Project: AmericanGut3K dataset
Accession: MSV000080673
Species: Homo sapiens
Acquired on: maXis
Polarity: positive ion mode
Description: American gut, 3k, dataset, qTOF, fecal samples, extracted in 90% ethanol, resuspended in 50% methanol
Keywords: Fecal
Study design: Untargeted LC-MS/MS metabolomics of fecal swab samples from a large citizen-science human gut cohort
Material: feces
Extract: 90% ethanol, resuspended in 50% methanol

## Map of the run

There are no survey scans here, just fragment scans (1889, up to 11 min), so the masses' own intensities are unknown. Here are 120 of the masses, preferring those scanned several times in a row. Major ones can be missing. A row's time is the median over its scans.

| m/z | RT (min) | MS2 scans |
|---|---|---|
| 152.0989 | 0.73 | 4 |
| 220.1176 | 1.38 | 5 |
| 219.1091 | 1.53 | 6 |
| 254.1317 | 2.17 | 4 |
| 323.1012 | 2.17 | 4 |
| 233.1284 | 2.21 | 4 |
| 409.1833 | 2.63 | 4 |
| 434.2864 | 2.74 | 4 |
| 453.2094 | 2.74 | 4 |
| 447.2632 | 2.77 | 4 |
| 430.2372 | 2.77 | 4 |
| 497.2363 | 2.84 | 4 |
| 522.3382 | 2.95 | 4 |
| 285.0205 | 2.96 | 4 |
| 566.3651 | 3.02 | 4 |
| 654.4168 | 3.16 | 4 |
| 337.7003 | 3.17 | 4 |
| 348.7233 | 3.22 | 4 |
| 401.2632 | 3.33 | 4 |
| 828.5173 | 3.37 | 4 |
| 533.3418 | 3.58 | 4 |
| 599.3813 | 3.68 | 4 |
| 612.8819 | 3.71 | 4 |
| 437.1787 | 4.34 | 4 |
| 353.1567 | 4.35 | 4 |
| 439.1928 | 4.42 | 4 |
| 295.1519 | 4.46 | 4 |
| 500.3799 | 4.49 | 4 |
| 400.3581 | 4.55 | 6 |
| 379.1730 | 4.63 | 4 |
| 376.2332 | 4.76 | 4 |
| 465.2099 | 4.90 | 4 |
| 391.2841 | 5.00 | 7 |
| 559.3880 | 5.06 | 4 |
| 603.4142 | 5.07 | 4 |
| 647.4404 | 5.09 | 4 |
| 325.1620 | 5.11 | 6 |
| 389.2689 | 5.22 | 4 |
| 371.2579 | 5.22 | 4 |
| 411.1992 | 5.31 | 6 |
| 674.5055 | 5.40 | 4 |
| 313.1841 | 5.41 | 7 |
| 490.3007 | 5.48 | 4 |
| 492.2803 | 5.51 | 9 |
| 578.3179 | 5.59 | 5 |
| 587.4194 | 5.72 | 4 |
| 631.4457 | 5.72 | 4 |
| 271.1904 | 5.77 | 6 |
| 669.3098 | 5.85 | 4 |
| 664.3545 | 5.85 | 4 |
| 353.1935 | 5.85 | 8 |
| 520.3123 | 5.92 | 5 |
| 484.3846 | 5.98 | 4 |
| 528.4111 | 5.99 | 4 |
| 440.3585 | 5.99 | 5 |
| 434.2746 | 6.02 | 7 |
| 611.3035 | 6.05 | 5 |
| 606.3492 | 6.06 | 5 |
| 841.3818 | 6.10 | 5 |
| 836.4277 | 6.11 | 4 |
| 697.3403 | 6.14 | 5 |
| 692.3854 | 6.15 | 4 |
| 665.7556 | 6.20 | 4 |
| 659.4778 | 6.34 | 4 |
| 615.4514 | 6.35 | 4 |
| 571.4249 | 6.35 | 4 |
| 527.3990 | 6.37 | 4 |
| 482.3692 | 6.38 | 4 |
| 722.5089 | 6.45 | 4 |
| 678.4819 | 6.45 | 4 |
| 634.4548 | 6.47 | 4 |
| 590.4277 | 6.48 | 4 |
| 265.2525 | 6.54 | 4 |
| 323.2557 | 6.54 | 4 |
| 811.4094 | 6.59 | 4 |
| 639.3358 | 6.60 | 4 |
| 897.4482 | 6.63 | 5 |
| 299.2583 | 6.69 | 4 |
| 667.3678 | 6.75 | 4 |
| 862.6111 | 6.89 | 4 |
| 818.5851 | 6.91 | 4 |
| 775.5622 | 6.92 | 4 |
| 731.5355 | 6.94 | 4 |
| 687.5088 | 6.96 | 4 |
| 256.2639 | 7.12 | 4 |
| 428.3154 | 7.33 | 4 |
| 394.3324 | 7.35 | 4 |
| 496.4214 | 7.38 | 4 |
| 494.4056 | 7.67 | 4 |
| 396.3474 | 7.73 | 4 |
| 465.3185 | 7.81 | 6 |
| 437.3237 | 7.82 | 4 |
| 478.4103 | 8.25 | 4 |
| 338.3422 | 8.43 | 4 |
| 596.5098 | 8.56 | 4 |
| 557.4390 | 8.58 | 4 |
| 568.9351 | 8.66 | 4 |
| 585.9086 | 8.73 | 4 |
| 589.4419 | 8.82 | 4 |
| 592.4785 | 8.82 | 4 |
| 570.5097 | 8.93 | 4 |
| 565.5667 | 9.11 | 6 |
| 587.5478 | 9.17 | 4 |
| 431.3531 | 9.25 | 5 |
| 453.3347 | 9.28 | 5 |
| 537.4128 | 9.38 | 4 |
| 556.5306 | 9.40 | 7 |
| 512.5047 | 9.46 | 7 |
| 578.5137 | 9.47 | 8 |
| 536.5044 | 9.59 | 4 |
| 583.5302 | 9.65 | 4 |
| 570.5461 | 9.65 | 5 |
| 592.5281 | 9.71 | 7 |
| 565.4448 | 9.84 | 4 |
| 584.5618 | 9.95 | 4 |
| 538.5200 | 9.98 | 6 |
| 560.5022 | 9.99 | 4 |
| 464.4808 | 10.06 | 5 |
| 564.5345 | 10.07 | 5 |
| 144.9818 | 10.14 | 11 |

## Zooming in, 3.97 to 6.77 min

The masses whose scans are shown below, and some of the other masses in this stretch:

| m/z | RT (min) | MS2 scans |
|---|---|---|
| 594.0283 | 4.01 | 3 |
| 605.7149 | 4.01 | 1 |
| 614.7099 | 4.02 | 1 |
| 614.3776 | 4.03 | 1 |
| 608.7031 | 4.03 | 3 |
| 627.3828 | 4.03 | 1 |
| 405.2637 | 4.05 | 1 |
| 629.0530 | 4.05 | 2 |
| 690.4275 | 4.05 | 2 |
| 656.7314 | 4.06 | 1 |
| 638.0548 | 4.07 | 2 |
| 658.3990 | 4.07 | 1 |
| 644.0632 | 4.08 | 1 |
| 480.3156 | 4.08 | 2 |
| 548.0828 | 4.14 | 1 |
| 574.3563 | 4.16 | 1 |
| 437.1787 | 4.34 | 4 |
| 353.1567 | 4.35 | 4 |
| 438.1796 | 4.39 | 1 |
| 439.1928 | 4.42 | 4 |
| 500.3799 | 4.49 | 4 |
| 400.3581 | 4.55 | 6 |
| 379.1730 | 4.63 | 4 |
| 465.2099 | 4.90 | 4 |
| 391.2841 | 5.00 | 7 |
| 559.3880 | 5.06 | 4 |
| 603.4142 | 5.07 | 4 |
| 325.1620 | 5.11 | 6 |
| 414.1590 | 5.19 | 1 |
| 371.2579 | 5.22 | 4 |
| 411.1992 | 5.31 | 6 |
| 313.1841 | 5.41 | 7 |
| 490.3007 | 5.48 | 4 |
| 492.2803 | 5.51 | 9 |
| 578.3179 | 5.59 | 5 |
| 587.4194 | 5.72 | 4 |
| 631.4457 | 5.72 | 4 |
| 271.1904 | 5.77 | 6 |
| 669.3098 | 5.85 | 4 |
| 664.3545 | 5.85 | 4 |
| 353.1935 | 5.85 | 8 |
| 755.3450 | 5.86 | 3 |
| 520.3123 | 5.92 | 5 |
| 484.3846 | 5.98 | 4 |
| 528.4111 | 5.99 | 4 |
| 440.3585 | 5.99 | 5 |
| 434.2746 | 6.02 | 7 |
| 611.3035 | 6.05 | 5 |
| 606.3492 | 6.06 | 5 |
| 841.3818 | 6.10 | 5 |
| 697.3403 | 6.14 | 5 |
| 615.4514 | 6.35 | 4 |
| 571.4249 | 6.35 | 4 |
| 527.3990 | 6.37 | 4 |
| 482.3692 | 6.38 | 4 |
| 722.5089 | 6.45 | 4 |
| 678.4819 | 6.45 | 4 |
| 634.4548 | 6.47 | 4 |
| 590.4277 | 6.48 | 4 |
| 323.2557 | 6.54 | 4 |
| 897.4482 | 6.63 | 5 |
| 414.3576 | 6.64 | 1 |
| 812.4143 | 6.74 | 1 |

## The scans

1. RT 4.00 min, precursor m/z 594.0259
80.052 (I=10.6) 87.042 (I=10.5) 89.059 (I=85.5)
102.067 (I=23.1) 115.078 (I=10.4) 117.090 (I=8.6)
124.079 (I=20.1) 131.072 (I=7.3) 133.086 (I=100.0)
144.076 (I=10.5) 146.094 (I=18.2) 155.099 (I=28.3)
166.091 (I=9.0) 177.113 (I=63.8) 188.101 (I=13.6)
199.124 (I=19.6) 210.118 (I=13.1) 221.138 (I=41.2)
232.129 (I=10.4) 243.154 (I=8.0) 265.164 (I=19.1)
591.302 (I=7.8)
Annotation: By mass alone: 144.076 C5H10N3O2+, 89.059 C4H9O2+. Formula: undetermined. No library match.

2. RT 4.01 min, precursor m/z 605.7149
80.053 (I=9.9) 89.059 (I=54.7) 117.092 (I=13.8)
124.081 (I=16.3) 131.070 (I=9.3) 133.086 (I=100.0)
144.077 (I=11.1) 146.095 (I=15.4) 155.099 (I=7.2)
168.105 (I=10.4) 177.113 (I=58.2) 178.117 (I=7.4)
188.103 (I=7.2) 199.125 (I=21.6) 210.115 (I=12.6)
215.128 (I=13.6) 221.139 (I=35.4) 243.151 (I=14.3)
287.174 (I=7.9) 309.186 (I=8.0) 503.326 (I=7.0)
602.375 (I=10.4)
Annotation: By mass alone: 131.070 C6H11O3+, 89.059 C4H9O2+. Formula: undetermined. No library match.

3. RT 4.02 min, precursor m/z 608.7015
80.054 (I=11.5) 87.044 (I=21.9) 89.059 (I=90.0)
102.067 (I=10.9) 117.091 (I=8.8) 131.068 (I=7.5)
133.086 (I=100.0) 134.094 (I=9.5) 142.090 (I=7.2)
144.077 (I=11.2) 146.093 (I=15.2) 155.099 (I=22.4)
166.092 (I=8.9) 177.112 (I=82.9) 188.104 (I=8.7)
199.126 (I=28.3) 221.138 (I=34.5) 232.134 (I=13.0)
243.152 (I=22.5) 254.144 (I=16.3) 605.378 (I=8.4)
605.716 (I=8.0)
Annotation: By mass alone: 89.059 C4H9O2+, 87.044 C4H7O2+. Formula: undetermined. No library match.

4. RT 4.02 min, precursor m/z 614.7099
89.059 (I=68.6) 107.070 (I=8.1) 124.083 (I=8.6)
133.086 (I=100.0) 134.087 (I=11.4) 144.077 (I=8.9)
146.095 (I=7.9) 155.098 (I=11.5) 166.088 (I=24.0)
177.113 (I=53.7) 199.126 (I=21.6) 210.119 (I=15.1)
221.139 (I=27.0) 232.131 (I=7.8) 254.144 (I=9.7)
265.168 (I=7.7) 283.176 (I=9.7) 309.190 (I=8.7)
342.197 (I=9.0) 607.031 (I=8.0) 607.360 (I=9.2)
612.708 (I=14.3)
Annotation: By mass alone: 133.086 C6H13O3+, 107.070 C4H11O3+, 89.059 C4H9O2+. Formula: undetermined. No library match.

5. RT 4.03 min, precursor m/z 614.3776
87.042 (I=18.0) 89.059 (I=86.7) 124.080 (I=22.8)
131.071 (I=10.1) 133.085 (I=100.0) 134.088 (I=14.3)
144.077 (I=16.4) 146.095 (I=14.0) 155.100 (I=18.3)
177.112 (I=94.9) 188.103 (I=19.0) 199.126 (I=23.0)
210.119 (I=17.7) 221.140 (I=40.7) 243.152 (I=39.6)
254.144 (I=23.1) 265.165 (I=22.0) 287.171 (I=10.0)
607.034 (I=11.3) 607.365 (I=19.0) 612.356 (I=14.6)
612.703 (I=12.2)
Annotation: Best ion formula, uncertain: C32H57NO8P+. This scan alone may not settle the call.

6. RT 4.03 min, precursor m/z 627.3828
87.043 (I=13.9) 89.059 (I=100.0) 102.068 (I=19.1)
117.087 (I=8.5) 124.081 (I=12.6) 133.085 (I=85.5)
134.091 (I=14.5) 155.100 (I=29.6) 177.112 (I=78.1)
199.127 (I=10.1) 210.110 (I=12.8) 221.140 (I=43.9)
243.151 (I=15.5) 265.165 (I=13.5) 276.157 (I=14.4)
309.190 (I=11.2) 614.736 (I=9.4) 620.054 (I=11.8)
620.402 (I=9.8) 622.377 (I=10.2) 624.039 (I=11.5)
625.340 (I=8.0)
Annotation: By mass alone: 89.059 C4H9O2+, 87.043 C4H7O2+. Formula: undetermined. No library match.

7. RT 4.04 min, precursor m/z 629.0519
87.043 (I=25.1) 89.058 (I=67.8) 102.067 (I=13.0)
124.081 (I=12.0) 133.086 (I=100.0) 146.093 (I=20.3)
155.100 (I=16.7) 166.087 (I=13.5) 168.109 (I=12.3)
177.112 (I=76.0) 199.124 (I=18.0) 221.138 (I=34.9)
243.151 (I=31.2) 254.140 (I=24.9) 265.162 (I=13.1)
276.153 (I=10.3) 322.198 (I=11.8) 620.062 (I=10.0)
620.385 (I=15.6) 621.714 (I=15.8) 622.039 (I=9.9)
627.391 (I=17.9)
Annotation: By mass alone: 87.043 C4H7O2+. Formula: undetermined. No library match.

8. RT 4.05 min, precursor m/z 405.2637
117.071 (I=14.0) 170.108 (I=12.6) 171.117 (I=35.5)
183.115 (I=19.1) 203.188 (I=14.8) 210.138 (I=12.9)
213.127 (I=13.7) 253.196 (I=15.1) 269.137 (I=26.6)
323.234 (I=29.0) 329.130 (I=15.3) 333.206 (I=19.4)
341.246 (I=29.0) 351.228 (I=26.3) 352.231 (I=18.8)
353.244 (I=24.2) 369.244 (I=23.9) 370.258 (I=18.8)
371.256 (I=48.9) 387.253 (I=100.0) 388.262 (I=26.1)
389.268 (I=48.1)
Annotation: C24H37O5+; most likely C24H36O5 as [M+H]+. No structure assigned.

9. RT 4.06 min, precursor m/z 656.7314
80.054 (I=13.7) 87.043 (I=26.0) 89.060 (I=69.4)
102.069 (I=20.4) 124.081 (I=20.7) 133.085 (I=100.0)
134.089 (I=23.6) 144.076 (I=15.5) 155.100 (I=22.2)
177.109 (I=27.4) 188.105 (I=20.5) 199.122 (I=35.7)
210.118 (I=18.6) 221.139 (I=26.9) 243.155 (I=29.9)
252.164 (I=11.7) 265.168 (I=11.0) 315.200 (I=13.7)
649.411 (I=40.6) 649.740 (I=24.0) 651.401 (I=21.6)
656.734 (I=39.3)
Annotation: By mass alone: 144.076 C5H10N3O2+, 89.060 C4H9O2+, 87.043 C4H7O2+. Formula: undetermined. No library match.

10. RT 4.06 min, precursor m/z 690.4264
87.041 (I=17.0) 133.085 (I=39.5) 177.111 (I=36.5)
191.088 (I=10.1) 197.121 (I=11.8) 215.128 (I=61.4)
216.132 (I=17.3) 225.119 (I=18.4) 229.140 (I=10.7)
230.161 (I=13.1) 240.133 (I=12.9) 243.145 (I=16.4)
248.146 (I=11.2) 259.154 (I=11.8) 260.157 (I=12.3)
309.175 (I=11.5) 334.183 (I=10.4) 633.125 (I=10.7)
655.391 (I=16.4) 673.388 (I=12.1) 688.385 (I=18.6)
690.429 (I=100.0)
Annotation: The ion is C31H64NO15+. This scan alone may not settle the call.

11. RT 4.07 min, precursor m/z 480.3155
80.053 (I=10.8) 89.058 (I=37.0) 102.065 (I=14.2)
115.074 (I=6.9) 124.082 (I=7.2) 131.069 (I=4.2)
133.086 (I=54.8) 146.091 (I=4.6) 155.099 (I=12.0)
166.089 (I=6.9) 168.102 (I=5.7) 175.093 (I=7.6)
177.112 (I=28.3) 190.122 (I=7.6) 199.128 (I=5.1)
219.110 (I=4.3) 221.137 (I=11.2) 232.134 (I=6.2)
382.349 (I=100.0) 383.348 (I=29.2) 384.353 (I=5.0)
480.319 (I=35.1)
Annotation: Best ion formula, uncertain: C27H46NO4S+. This scan alone may not settle the call.

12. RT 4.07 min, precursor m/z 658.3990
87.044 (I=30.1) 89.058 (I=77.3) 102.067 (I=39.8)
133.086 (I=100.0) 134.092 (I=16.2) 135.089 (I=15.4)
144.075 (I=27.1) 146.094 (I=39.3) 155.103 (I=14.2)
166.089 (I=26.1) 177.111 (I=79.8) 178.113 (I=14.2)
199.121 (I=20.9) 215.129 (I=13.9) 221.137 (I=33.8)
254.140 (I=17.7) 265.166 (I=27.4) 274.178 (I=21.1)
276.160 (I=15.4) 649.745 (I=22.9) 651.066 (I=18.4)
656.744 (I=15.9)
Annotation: Best ion formula, uncertain: C30H60NO14+. This scan alone may not settle the call.
Annotated peaks: 87.044 C4H7O2+ | 133.086 C6H13O3+ | 215.129 C14H17NO+• | 221.137 C10H21O5+ | 254.140 C13H20NO4+ | 265.166 C15H23NO3+• | 274.178 C17H24NO2+ | 276.160 C16H22NO3+

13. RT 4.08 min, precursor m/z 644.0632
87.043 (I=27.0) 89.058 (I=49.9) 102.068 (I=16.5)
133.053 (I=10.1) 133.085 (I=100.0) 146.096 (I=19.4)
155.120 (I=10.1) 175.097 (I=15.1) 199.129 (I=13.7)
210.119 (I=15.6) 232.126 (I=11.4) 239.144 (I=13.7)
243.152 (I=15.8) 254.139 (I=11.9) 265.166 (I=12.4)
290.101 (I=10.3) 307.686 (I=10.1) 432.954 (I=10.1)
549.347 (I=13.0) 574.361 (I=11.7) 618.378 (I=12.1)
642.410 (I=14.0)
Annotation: By mass alone: 146.096 C10H12N+, 87.043 C4H7O2+. Formula: undetermined. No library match.

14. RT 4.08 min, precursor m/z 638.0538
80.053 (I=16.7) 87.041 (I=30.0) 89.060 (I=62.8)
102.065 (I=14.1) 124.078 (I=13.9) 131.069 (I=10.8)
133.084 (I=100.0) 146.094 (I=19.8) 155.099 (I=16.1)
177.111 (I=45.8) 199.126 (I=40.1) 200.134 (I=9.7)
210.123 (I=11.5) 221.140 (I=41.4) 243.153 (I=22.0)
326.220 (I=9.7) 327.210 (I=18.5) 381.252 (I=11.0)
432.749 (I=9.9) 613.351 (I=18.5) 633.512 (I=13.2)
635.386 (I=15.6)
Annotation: By mass alone: 89.060 C4H9O2+. Formula: undetermined. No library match.

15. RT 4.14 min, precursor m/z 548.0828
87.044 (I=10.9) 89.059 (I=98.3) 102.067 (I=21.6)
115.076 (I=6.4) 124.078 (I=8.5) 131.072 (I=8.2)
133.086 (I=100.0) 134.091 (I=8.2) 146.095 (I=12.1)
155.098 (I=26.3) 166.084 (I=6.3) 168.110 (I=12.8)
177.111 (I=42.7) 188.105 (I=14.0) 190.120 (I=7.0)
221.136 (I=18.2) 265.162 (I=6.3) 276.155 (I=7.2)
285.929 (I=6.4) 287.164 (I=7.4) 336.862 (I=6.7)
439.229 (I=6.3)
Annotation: By mass alone: 115.076 C6H11O2+, 89.059 C4H9O2+, 87.044 C4H7O2+. Formula: undetermined. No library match.

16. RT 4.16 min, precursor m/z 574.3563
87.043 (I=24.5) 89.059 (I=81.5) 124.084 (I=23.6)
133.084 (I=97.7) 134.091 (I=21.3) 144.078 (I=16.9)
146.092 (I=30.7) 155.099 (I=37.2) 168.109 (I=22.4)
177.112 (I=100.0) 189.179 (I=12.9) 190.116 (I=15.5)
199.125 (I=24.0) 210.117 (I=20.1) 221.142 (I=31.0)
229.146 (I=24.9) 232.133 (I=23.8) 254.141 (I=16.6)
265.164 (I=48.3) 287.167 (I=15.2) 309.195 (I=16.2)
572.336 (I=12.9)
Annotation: By mass alone: 89.059 C4H9O2+. Formula: undetermined. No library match.

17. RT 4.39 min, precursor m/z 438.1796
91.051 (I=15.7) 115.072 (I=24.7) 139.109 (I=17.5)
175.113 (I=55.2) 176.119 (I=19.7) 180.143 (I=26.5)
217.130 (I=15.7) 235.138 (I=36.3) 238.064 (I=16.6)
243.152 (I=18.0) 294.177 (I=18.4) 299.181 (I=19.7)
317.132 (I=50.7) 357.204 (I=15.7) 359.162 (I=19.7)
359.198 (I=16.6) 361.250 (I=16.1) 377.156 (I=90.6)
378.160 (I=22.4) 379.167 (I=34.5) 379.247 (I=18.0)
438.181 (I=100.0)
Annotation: Formula: undetermined. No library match.

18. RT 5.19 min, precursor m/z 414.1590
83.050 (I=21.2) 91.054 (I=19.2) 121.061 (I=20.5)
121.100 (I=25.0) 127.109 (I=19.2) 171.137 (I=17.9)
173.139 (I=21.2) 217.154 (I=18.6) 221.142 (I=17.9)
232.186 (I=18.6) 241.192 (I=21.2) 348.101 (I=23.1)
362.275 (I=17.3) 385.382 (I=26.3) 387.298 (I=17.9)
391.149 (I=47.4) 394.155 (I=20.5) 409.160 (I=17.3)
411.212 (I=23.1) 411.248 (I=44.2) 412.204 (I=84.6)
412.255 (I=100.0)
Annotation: By mass alone: 173.139 C7H17N4O+, 91.054 C7H7+, 83.050 C5H7O+. Formula: undetermined. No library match.

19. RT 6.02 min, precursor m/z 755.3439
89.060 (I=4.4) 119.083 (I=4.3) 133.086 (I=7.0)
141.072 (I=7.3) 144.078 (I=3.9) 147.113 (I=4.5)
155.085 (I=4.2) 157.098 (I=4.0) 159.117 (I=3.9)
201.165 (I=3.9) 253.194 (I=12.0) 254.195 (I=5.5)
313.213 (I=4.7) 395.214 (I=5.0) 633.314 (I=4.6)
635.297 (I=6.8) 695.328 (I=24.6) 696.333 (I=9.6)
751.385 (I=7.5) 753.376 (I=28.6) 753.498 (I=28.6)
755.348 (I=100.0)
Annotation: Best ion formula, uncertain: C35H56NaO16+. This spectrum alone may not be enough to confirm it.

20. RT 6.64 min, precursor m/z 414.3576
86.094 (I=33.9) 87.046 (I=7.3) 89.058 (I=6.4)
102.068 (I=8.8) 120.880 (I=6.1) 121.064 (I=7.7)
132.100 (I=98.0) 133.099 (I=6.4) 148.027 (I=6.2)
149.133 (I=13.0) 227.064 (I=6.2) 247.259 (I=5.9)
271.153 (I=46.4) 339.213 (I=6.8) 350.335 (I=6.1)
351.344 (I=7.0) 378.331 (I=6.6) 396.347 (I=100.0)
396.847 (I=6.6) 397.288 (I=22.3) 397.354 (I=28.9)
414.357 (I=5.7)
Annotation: Precursor loses H2O to 396.347. By mass alone: 149.133 C11H17+. Formula: undetermined. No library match.

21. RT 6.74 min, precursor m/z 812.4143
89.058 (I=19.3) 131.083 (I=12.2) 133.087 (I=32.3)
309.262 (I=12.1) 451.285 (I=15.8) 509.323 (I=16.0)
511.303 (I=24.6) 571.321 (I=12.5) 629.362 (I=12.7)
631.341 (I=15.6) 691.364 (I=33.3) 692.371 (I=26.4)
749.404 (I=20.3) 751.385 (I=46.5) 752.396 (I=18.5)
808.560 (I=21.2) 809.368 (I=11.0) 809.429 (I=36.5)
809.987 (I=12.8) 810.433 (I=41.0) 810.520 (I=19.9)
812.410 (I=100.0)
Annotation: Best ion formula, uncertain: C39H64NaO16+. What was isolated is the M+1 isotope of that ion.

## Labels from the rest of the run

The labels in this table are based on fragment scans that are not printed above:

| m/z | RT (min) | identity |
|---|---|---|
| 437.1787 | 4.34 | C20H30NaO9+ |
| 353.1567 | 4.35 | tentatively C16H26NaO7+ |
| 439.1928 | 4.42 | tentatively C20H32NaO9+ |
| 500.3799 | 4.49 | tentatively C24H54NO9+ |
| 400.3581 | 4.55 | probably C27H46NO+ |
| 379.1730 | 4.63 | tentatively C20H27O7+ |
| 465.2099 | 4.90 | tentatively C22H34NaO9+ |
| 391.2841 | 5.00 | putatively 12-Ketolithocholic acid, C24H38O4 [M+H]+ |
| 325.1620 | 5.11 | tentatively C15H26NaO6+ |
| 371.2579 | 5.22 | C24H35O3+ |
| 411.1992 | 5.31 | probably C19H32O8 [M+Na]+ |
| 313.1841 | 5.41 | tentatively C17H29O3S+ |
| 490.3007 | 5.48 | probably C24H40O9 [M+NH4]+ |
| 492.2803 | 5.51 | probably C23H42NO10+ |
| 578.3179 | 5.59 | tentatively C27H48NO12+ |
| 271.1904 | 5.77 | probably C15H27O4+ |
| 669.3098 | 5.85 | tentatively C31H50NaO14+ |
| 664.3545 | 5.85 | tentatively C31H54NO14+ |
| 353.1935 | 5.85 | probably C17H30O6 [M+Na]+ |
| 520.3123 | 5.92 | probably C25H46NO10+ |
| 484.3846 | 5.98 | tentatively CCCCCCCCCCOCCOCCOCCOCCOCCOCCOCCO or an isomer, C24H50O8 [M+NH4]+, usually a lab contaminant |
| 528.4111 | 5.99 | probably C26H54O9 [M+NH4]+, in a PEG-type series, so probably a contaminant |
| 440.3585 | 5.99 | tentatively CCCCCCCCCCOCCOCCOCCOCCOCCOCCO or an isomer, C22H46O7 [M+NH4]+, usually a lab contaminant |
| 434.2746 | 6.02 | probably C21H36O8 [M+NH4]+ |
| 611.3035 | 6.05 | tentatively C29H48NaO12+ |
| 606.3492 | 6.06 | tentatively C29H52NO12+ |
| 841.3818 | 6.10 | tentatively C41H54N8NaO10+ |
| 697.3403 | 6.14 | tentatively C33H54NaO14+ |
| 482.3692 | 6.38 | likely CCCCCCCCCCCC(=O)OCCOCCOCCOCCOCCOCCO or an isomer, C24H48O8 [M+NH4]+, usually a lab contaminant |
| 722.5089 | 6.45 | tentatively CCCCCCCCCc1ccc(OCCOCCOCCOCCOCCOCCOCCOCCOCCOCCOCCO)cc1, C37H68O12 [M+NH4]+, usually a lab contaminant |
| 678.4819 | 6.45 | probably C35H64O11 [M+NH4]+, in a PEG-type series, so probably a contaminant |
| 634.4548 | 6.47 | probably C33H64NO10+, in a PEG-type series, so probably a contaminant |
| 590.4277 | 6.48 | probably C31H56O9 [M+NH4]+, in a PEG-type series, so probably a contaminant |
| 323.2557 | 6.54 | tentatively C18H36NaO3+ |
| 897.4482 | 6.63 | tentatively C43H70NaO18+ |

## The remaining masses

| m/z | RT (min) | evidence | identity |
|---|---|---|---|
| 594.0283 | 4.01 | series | likely a PEG-type polymer or detergent, one of a series 44.026 Da apart in neutral mass |
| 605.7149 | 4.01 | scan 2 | unknown |
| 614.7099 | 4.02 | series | likely a PEG-type polymer or detergent, one of a series 44.026 Da apart in neutral mass |
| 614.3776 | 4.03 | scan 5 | tentatively C32H57NO8P+, in a PEG-type series, so probably a contaminant |
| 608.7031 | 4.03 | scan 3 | unknown |
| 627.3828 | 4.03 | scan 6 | unknown |
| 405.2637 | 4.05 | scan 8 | probably C24H36O5 [M+H]+ |
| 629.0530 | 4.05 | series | likely a PEG-type polymer or detergent, one of a series 44.026 Da apart in neutral mass |
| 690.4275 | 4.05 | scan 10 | probably C31H64NO15+ |
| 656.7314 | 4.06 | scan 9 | unknown |
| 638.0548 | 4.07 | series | likely a PEG-type polymer or detergent, one of a series 44.026 Da apart in neutral mass |
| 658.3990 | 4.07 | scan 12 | tentatively C30H60NO14+, in a PEG-type series, so probably a contaminant |
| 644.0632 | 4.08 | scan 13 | unknown |
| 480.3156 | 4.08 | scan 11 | tentatively C27H46NO4S+ |
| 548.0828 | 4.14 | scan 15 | unknown |
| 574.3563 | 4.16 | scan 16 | unknown |
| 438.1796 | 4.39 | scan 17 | unknown |
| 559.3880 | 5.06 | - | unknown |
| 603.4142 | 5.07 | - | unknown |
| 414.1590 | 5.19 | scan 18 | unknown |
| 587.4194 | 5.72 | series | likely a PEG-type polymer or detergent, one of a series 44.026 Da apart in neutral mass |
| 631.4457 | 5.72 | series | likely a PEG-type polymer or detergent, one of a series 44.026 Da apart in neutral mass |
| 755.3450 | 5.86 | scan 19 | tentatively C35H56NaO16+ |
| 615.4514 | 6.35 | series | likely a PEG-type polymer or detergent, one of a series 44.026 Da apart in neutral mass |
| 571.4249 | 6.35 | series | likely a PEG-type polymer or detergent, one of a series 44.026 Da apart in neutral mass |
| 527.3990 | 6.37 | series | likely a PEG-type polymer or detergent, one of a series 44.026 Da apart in neutral mass |
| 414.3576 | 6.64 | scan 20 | unknown |
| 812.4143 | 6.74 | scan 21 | perhaps an isotope peak of C39H64NaO16+ |